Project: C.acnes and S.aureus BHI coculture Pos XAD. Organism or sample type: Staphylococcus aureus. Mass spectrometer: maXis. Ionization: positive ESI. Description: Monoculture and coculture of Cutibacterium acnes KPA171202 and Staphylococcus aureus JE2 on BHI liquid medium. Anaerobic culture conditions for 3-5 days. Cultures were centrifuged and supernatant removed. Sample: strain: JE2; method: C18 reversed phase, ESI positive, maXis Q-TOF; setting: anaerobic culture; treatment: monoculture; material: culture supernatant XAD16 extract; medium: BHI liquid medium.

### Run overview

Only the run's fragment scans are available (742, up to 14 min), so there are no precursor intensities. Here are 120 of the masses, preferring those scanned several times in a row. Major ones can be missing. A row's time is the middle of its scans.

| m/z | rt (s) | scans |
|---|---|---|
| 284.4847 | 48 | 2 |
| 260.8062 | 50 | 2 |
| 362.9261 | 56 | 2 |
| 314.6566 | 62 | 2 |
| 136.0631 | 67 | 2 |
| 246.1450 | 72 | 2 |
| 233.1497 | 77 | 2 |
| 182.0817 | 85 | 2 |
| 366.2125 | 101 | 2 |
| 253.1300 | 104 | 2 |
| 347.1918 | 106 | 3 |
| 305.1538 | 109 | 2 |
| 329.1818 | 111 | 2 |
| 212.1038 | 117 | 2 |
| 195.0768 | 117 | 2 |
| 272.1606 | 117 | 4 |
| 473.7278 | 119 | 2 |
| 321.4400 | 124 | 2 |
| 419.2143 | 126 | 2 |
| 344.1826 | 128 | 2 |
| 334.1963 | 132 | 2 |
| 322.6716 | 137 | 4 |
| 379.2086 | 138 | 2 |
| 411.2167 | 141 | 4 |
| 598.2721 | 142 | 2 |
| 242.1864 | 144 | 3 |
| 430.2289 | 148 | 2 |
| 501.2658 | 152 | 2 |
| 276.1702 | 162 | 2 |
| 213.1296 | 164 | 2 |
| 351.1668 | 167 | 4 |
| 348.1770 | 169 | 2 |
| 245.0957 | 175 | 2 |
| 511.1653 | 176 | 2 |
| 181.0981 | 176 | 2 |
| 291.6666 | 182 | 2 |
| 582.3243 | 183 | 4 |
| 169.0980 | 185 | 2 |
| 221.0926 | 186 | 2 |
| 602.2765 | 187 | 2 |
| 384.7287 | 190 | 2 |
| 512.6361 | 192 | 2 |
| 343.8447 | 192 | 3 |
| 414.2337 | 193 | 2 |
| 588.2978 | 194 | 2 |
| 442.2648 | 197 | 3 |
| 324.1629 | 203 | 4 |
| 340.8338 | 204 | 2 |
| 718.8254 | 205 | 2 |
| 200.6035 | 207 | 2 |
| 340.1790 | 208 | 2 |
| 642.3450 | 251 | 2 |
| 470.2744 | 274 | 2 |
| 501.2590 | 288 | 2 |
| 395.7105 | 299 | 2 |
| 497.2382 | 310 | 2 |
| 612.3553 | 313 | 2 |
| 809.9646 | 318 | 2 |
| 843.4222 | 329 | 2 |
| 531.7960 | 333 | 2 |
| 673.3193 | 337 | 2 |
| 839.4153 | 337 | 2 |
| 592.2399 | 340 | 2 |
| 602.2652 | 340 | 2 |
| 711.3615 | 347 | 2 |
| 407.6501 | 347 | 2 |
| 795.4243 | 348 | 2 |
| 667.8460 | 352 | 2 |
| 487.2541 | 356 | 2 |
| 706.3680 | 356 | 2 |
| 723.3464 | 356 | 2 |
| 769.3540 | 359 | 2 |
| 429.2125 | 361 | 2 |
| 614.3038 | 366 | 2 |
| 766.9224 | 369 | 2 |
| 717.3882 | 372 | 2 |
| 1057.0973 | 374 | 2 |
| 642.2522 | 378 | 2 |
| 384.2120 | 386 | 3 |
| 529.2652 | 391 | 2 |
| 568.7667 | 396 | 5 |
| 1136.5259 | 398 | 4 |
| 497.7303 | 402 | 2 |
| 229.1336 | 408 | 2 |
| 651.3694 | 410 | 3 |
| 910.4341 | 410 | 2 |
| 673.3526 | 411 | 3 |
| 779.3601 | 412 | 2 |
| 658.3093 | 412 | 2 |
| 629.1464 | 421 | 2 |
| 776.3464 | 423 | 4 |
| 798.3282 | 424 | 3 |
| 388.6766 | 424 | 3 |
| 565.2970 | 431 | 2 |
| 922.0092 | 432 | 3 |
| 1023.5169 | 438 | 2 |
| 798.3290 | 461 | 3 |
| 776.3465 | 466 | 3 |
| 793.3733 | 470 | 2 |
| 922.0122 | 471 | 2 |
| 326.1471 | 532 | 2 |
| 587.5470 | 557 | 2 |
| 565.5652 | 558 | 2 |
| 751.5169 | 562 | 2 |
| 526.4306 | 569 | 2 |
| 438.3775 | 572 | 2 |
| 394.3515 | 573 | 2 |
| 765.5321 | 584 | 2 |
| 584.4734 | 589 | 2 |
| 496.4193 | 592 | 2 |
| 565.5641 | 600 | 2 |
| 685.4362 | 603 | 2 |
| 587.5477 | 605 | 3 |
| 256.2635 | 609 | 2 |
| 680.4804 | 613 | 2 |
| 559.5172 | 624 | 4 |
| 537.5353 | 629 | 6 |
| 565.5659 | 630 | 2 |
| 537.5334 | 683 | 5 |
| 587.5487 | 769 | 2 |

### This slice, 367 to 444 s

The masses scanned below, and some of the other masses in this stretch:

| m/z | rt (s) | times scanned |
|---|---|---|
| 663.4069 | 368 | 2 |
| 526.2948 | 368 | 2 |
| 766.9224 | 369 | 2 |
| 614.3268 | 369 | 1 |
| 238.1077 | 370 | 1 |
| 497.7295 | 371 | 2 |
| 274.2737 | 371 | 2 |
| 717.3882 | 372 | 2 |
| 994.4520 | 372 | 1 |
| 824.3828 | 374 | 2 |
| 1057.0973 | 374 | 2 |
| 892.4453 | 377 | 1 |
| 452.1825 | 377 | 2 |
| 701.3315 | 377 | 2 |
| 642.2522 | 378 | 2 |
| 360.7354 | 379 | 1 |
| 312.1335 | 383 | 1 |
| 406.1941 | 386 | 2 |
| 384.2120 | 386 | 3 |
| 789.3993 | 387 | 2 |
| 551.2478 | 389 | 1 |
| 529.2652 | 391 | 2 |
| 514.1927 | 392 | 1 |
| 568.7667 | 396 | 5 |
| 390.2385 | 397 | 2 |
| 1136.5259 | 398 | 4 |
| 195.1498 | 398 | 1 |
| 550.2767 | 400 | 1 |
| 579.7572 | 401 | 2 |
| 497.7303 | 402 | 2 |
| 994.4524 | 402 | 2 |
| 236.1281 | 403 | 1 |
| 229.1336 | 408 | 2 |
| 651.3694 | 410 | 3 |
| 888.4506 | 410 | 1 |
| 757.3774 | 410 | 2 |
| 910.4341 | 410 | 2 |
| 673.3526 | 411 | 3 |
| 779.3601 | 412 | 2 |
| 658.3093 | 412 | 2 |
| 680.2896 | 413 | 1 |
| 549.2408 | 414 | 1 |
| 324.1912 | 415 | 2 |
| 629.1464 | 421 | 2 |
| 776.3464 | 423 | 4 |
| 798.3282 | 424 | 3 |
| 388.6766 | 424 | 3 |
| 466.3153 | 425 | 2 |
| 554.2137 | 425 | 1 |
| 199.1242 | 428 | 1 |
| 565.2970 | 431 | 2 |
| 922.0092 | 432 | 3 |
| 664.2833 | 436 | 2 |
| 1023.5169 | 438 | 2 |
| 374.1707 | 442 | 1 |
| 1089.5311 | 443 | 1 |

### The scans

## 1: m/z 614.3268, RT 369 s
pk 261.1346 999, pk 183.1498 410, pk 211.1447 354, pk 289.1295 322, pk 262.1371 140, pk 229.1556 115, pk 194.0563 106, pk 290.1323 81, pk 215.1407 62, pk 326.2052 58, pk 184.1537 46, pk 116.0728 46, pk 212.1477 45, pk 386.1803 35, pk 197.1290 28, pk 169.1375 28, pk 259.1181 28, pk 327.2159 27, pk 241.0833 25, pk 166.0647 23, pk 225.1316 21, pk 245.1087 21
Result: Ion formula probably C30H44N7O7+. Estimated probability 0.57.
Assigned peaks:
  194.0563 C8H8N3O3+
  211.1447 C11H19N2O2+
  229.1556 C14H19N3+•
  261.1346 C13H17N4O2+
  289.1295 C14H17N4O3+
  326.2052 C16H28N3O4+

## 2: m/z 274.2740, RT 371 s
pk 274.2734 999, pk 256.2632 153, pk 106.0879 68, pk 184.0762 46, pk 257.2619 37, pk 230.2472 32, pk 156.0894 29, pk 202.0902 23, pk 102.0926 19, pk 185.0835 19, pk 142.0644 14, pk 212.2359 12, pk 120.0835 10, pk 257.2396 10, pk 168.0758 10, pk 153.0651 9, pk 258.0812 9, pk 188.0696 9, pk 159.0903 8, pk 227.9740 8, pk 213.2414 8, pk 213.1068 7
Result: The ion is C16H36NO2+. A better scan would help confirm this.

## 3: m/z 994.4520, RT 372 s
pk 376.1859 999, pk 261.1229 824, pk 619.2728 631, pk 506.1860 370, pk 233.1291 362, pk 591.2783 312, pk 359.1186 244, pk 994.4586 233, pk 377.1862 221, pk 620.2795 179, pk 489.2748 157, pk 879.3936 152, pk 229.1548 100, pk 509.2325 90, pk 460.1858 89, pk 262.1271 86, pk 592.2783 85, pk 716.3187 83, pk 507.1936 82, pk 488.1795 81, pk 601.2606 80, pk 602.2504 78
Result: Ion formula probably C47H64N9O15+. Estimated probability 0.61.
Assigned peaks:
  229.1548 C11H21N2O3+
  233.1291 C13H17N2O2+
  261.1229 C14H17N2O3+
  994.4586 C47H64N9O15+ (precursor)

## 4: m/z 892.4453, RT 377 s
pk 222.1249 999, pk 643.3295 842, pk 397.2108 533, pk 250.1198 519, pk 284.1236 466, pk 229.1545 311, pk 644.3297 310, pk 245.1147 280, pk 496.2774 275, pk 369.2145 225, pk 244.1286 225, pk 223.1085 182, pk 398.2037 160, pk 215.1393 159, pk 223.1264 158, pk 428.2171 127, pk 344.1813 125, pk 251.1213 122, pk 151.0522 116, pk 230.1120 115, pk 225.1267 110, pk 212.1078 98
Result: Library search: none. No confident formula.

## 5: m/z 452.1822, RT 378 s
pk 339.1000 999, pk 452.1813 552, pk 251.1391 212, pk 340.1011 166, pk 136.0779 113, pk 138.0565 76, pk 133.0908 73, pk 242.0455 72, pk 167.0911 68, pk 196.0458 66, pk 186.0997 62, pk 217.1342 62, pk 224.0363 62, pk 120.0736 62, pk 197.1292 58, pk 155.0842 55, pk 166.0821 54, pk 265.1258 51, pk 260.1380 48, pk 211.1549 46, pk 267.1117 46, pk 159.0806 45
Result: Likely formula C19H31N3O6S ([M+Na]+, ion C19H31N3NaO6S+). Estimated probability 0.88. Class: Carboxylic acids and derivatives. A better scan would help confirm this.
Assigned peaks:
  136.0779 C5H14NOS+
  155.0842 C12H11+
  159.0806 C11H11O+
  166.0821 C4H12N3O4+
  167.0911 C6H15O5+
  186.0997 C9H13N3Na+
  217.1342 C13H17N2O+
  224.0363 C10H10NO3S+
  452.1813 C19H31N3NaO6S+ (precursor)

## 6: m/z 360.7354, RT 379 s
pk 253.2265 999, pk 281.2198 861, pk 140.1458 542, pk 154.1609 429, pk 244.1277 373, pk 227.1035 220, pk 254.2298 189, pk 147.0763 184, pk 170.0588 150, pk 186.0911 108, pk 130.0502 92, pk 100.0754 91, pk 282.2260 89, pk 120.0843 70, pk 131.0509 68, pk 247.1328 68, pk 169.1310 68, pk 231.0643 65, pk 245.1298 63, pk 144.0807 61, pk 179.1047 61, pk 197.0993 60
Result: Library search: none. No confident formula. By mass alone: 144.0807 C10H10N+, 130.0502 C5H8NO3+.

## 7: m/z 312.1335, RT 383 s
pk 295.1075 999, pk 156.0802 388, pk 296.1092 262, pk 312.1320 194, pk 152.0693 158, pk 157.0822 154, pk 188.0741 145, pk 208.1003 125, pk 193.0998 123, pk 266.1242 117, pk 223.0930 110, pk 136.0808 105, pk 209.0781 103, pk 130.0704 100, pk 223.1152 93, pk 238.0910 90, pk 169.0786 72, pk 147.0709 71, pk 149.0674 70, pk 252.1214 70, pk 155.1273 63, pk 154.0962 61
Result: Likely formula C17H17N3O3 ([M+H]+, ion C17H18N3O3+). Estimated probability 0.86.
Assigned peaks:
  152.0693 C8H10NO2+ (C9H8N2O lost)
  154.0962 C7H12N3O+ (C10H6O2 lost)
  156.0802 C11H10N+ (C6H8N2O3 lost)
  193.0998 C15H13+ (C2H5N3O3 lost)
  209.0781 C9H11N3O3+•
  223.0930 C10H13N3O3+•
  295.1075 C17H15N2O3+ (NH3 lost)
  312.1320 C17H18N3O3+ (precursor)

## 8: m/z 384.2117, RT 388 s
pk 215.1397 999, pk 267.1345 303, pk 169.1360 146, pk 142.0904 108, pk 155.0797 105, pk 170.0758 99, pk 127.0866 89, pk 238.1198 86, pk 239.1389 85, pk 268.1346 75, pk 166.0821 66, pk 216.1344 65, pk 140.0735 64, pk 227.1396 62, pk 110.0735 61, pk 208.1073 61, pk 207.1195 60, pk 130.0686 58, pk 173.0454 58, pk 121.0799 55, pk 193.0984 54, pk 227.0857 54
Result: Ion formula probably C18H30N3O6+. Estimated probability 0.63.
Assigned peaks:
  127.0866 C6H11N2O+
  166.0821 C4H12N3O4+
  170.0758 C3H12N3O5+
  208.1073 C10H14N3O2+ (C8H16O4 lost)
  215.1397 C13H17N3+•
  216.1344 C9H18N3O3+ (C9H12O3 lost)
  227.1396 C11H19N2O3+ (C7H11NO3 lost)
  239.1389 C12H19N2O3+ (C6H11NO3 lost)
  267.1345 C13H19N2O4+ (C5H11NO2 lost)

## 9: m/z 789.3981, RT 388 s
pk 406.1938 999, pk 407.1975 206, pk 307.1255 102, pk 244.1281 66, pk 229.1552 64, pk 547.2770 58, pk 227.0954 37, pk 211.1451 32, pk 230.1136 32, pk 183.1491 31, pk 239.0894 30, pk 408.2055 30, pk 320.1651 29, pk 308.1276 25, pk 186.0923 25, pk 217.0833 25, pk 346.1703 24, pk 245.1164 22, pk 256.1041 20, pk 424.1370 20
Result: Ion formula probably C36H58N6NaO12+. Estimated probability 0.51.
Assigned peaks:
  244.1281 C10H18N3O4+

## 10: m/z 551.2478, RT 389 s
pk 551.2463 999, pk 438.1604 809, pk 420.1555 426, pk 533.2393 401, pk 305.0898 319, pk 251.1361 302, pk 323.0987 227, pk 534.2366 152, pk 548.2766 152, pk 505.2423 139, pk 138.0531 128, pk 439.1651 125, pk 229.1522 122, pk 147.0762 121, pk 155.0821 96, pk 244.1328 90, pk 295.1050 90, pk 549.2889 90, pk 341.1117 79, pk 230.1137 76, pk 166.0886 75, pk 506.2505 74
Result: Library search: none. No confident formula. Mass differences fit H2O to 533.2393, CH2O2 to 505.2423.

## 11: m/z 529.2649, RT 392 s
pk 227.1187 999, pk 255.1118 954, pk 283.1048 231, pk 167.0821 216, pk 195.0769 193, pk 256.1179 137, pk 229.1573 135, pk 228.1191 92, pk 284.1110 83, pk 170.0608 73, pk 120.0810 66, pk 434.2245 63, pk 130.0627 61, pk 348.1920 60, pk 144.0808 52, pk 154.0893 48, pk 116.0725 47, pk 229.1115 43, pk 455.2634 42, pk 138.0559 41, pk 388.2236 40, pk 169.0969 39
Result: Ion formula probably C27H37N4O7+. Another ion of the same compound would help confirm this. Estimated probability 0.87.
Assigned peaks:
  120.0810 C8H10N+
  144.0808 C10H10N+
  195.0769 C9H11N2O3+
  228.1191 C6H18N3O6+
  229.1573 C16H21O+
  255.1118 C15H15N2O2+
  283.1048 C13H17NO6+•
  434.2245 C22H32N3O6+ (C5H5NO lost)
  455.2634 C25H35N4O4+ (C2H2O3 lost)

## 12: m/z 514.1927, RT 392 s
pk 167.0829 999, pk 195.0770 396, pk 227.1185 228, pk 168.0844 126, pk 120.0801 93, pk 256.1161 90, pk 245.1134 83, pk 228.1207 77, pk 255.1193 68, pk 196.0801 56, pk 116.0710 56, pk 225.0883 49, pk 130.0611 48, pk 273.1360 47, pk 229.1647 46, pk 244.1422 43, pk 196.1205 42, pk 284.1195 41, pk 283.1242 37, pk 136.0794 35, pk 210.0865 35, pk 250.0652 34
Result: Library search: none. No confident formula. By mass alone: 120.0801 C8H10N+, 116.0710 C5H10NO2+.

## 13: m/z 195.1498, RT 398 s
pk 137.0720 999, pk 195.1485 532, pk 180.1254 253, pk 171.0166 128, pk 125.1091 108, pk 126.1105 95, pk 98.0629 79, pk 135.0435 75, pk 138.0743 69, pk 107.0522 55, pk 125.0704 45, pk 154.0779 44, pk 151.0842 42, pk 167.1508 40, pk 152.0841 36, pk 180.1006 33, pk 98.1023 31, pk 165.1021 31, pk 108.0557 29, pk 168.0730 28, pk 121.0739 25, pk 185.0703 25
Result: Ion formula probably C11H19N2O+. A better scan would help confirm this.

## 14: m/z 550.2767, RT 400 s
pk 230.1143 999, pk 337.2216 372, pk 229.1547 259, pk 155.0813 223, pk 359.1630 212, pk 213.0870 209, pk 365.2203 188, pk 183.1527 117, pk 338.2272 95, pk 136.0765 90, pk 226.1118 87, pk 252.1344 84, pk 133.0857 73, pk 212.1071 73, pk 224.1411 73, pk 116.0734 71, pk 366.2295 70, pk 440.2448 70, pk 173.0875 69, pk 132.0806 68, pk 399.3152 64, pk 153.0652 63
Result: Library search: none. No confident formula. By mass alone: 132.0806 C9H10N+.

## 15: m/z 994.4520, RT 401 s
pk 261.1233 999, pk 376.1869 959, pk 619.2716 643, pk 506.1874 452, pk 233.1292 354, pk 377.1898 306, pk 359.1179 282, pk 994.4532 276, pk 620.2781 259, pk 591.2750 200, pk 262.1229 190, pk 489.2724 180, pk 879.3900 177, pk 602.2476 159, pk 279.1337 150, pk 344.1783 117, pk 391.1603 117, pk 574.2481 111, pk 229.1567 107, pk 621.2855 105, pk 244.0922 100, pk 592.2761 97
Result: Ion formula probably C47H64N9O15+. Estimated probability 0.61.
Assigned peaks:
  261.1233 C14H17N2O3+
  262.1229 C18H16NO+
  994.4532 C47H64N9O15+ (precursor)

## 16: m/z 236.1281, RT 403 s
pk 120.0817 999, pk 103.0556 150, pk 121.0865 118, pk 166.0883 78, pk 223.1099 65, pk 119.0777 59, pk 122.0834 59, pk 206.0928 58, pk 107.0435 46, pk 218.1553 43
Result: Ion formula probably C13H18NO3+. This spectrum alone may not be enough to confirm it.

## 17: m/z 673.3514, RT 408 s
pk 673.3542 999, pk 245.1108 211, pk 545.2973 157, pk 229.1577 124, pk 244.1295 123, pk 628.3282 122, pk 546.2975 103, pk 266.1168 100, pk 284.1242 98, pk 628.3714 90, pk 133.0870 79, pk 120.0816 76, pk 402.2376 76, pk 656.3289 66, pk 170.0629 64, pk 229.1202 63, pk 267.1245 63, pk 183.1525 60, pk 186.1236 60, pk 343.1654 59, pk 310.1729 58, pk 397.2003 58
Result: Likely formula C31H50N6O9 ([M+Na]+, ion C31H50N6NaO9+). A better scan would help confirm this. Estimated probability 0.72.
Assigned peaks:
  229.1577 C16H21O+
  266.1168 C17H16NO2+
  545.2973 C28H41N4O7+ (C3H9N2NaO2 lost)
  628.3282 C30H47N5NaO8+ (CH3NO lost)
  673.3542 C31H50N6NaO9+ (precursor)

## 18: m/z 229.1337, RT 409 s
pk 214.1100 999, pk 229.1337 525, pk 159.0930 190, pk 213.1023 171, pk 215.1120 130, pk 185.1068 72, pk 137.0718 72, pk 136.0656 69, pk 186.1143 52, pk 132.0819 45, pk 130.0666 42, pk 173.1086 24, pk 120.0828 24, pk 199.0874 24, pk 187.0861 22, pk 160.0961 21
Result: Likely formula C14H16N2O ([M+H]+, ion C14H17N2O+). A better scan would help confirm this. Estimated probability 0.87.
Assigned peaks:
  185.1068 C12H13N2+ (C2H4O lost)
  213.1023 C13H13N2O+ (CH4 lost)
  214.1100 C13H14N2O+•
  229.1337 C14H17N2O+ (precursor)
Structure candidates for C14H16N2O [M+H]+, most likely first:
  28% Aureusimine B, CC(C)c1ncc(Cc2ccccc2)[nH]c1=O
  72% none of these

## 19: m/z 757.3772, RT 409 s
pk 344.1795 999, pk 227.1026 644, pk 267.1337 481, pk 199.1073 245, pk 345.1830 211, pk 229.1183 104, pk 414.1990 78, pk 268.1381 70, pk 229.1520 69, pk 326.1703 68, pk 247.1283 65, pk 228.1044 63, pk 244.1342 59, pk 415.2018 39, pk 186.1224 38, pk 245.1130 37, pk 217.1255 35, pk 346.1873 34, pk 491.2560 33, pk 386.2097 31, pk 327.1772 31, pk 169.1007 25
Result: Ion formula probably C37H53N6O11+. Estimated probability 0.78.
Assigned peaks:
  199.1073 C9H15N2O3+
  326.1703 C15H24N3O5+
  344.1795 C15H26N3O6+

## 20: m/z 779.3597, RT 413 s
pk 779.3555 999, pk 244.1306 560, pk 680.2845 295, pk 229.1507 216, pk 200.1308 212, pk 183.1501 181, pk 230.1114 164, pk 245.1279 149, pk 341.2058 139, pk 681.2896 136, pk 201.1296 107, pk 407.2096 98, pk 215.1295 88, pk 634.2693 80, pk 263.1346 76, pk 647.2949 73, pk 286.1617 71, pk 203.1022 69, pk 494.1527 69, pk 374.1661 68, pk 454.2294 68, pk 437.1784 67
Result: Ion formula probably C37H52N6NaO11+. Another ion of the same compound would help confirm this. Estimated probability 0.61.
Assigned peaks:
  200.1308 C13H16N2+•
  229.1507 C9H22N2NaO3+
  244.1306 C13H19NNaO2+
  680.2845 C32H43N5NaO10+ (C5H9NO lost)
  779.3555 C37H52N6NaO11+ (precursor)

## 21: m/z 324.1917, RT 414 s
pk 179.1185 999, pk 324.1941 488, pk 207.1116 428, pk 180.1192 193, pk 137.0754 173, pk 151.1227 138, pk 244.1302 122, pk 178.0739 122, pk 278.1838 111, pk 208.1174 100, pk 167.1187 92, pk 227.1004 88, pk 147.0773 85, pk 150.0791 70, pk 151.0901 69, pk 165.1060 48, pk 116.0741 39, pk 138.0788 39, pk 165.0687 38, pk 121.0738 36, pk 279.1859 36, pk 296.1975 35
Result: The ion is C16H26N3O4+. A better scan would help confirm this.

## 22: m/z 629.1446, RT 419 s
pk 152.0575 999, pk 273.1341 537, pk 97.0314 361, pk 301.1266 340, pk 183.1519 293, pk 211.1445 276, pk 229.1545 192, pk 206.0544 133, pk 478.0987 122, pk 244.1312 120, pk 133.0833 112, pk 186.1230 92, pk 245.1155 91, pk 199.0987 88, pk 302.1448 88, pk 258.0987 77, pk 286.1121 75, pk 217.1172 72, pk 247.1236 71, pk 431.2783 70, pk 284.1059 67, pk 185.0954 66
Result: Likely formula C20H25N10O12P ([M+H]+, ion C20H26N10O12P+). A better scan would help confirm this. Estimated probability 0.70.
Assigned peaks:
  229.1545 C11H21N2O3+
  478.0987 C16H17N9O7P+ (C4H9NO5 lost)
Structure candidates for C20H25N10O12P [M+H]+, most likely first:
  19% Nc1nc2c(ncn2C2OC(COP(=O)(O)OC3C(CO)OC(n4cnc5c(=O)[nH]c(N)nc54)C3O)C(O)C2O)c(=O)[nH]1
  14% Nc1nc2c(ncn2C2OC(COP(=O)(O)OCC3OC(n4cnc5c(=O)[nH]c(N)nc54)C(O)C3O)C(O)C2O)c(=O)[nH]1
  7% Nc1nc2c(ncn2C2OC(COP(=O)(O)OC3C(O)C(CO)OC3n3cnc4c(=O)[nH]c(N)nc43)C(O)C2O)c(=O)[nH]1
  60% none of these

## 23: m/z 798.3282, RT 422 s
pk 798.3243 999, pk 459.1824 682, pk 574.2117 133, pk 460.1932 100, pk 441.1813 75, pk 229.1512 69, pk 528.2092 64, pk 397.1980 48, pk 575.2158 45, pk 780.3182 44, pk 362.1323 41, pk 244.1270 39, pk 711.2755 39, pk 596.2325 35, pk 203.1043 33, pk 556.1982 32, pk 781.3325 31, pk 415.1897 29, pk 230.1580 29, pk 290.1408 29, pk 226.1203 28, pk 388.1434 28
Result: Likely formula C35H49N7O13 ([M+Na]+, ion C35H49N7NaO13+). Estimated probability 0.88. Class: Polypeptides. Another ion of the same compound would help confirm this.
Assigned peaks:
  226.1203 C13H17NNaO+
  229.1512 C9H22N2NaO3+
  230.1580 C7H21N5NaO2+
  780.3182 C35H47N7NaO12+ (H2O lost)
  798.3243 C35H49N7NaO13+ (precursor)

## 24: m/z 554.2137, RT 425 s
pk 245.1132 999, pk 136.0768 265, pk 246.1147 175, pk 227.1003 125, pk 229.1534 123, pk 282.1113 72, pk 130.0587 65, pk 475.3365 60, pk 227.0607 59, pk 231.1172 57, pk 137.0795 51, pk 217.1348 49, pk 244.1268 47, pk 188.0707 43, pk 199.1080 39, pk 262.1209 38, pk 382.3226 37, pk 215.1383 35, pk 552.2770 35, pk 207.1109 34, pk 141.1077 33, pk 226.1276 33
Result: Ion formula probably C28H32N3O9+. A better scan would help confirm this. Estimated probability 0.73.
Assigned peaks:
  188.0707 C11H10NO2+
  229.1534 C11H21N2O3+
  231.1172 C18H15+
  245.1132 C10H17N2O5+
  282.1113 C17H16NO3+

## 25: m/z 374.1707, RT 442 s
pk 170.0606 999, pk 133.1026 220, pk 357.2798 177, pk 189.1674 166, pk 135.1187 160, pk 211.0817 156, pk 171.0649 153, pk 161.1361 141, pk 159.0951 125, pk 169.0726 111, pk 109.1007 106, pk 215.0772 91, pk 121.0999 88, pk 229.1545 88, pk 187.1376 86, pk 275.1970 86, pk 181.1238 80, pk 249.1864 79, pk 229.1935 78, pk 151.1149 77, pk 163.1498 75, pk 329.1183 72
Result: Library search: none. No confident formula. By mass alone: 109.1007 C8H13+.

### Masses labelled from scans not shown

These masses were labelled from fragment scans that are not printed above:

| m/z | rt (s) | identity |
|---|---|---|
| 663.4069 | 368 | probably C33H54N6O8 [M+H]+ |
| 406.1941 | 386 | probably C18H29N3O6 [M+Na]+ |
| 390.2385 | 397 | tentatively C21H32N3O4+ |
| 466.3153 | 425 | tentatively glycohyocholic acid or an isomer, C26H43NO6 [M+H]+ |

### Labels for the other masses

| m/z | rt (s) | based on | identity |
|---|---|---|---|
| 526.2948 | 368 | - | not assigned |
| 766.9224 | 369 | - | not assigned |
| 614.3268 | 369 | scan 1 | tentatively C30H44N7O7+ |
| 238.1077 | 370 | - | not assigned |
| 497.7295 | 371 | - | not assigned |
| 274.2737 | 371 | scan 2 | probably C16H36NO2+ |
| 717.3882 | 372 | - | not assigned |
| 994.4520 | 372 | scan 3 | tentatively C47H64N9O15+ |
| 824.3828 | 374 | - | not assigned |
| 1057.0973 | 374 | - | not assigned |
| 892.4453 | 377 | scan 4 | not assigned |
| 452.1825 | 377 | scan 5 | probably C19H31N3O6S [M+Na]+ |
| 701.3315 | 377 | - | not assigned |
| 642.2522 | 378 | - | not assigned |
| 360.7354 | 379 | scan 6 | not assigned |
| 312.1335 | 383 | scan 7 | probably C17H17N3O3 [M+H]+ |
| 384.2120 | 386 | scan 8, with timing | probably [M+H]+ of the molecule that gives 406.1941 (C18H29N3O6) |
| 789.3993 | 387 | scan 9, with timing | probably [2M+Na]+ of the molecule that gives 406.1941 (C18H29N3O6) |
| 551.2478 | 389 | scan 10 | not assigned |
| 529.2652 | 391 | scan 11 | tentatively C27H37N4O7+ |
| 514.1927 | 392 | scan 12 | not assigned |
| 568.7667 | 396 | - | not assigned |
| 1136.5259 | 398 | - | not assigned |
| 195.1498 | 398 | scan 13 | tentatively C11H19N2O+ |
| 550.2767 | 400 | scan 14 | not assigned |
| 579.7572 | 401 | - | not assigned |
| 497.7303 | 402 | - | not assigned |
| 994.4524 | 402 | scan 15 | tentatively C47H64N9O15+ |
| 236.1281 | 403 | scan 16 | tentatively C13H18NO3+ |
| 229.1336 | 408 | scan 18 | probably C14H16N2O [M+H]+ |
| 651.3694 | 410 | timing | probably [M+H]+ of the molecule that gives 673.3526 (C31H50N6O9) |
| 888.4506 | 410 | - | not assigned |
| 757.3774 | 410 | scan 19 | tentatively C37H53N6O11+ |
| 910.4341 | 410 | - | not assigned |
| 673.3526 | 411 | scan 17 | probably C31H50N6O9 [M+Na]+ |
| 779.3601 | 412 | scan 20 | tentatively C37H52N6NaO11+ |
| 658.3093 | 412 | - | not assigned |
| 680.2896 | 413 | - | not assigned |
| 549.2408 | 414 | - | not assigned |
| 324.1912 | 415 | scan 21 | probably C16H26N3O4+ |
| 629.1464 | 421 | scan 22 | probably C20H25N10O12P [M+H]+ |
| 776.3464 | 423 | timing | probably [M+H]+ of the molecule that gives 798.3282 (C35H49N7O13) |
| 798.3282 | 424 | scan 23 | probably C35H49N7O13 [M+Na]+ |
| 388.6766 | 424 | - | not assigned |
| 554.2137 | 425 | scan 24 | tentatively C28H32N3O9+ |
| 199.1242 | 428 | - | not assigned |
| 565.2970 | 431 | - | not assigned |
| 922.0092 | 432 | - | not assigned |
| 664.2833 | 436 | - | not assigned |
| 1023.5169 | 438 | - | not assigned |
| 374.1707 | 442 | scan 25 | not assigned |
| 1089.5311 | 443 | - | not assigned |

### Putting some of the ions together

- At 386 s, 3 masses probably come from one molecule, C18H29N3O6: 406.1941 [M+Na]+, 384.2120 [M+H]+ and 789.3993 [2M+Na]+.
- At 411 s, 2 masses probably come from one molecule, C31H50N6O9: 673.3526 [M+Na]+ and 651.3694 [M+H]+.
- At 424 s, 2 masses probably come from one molecule, C35H49N7O13: 798.3282 [M+Na]+ and 776.3464 [M+H]+.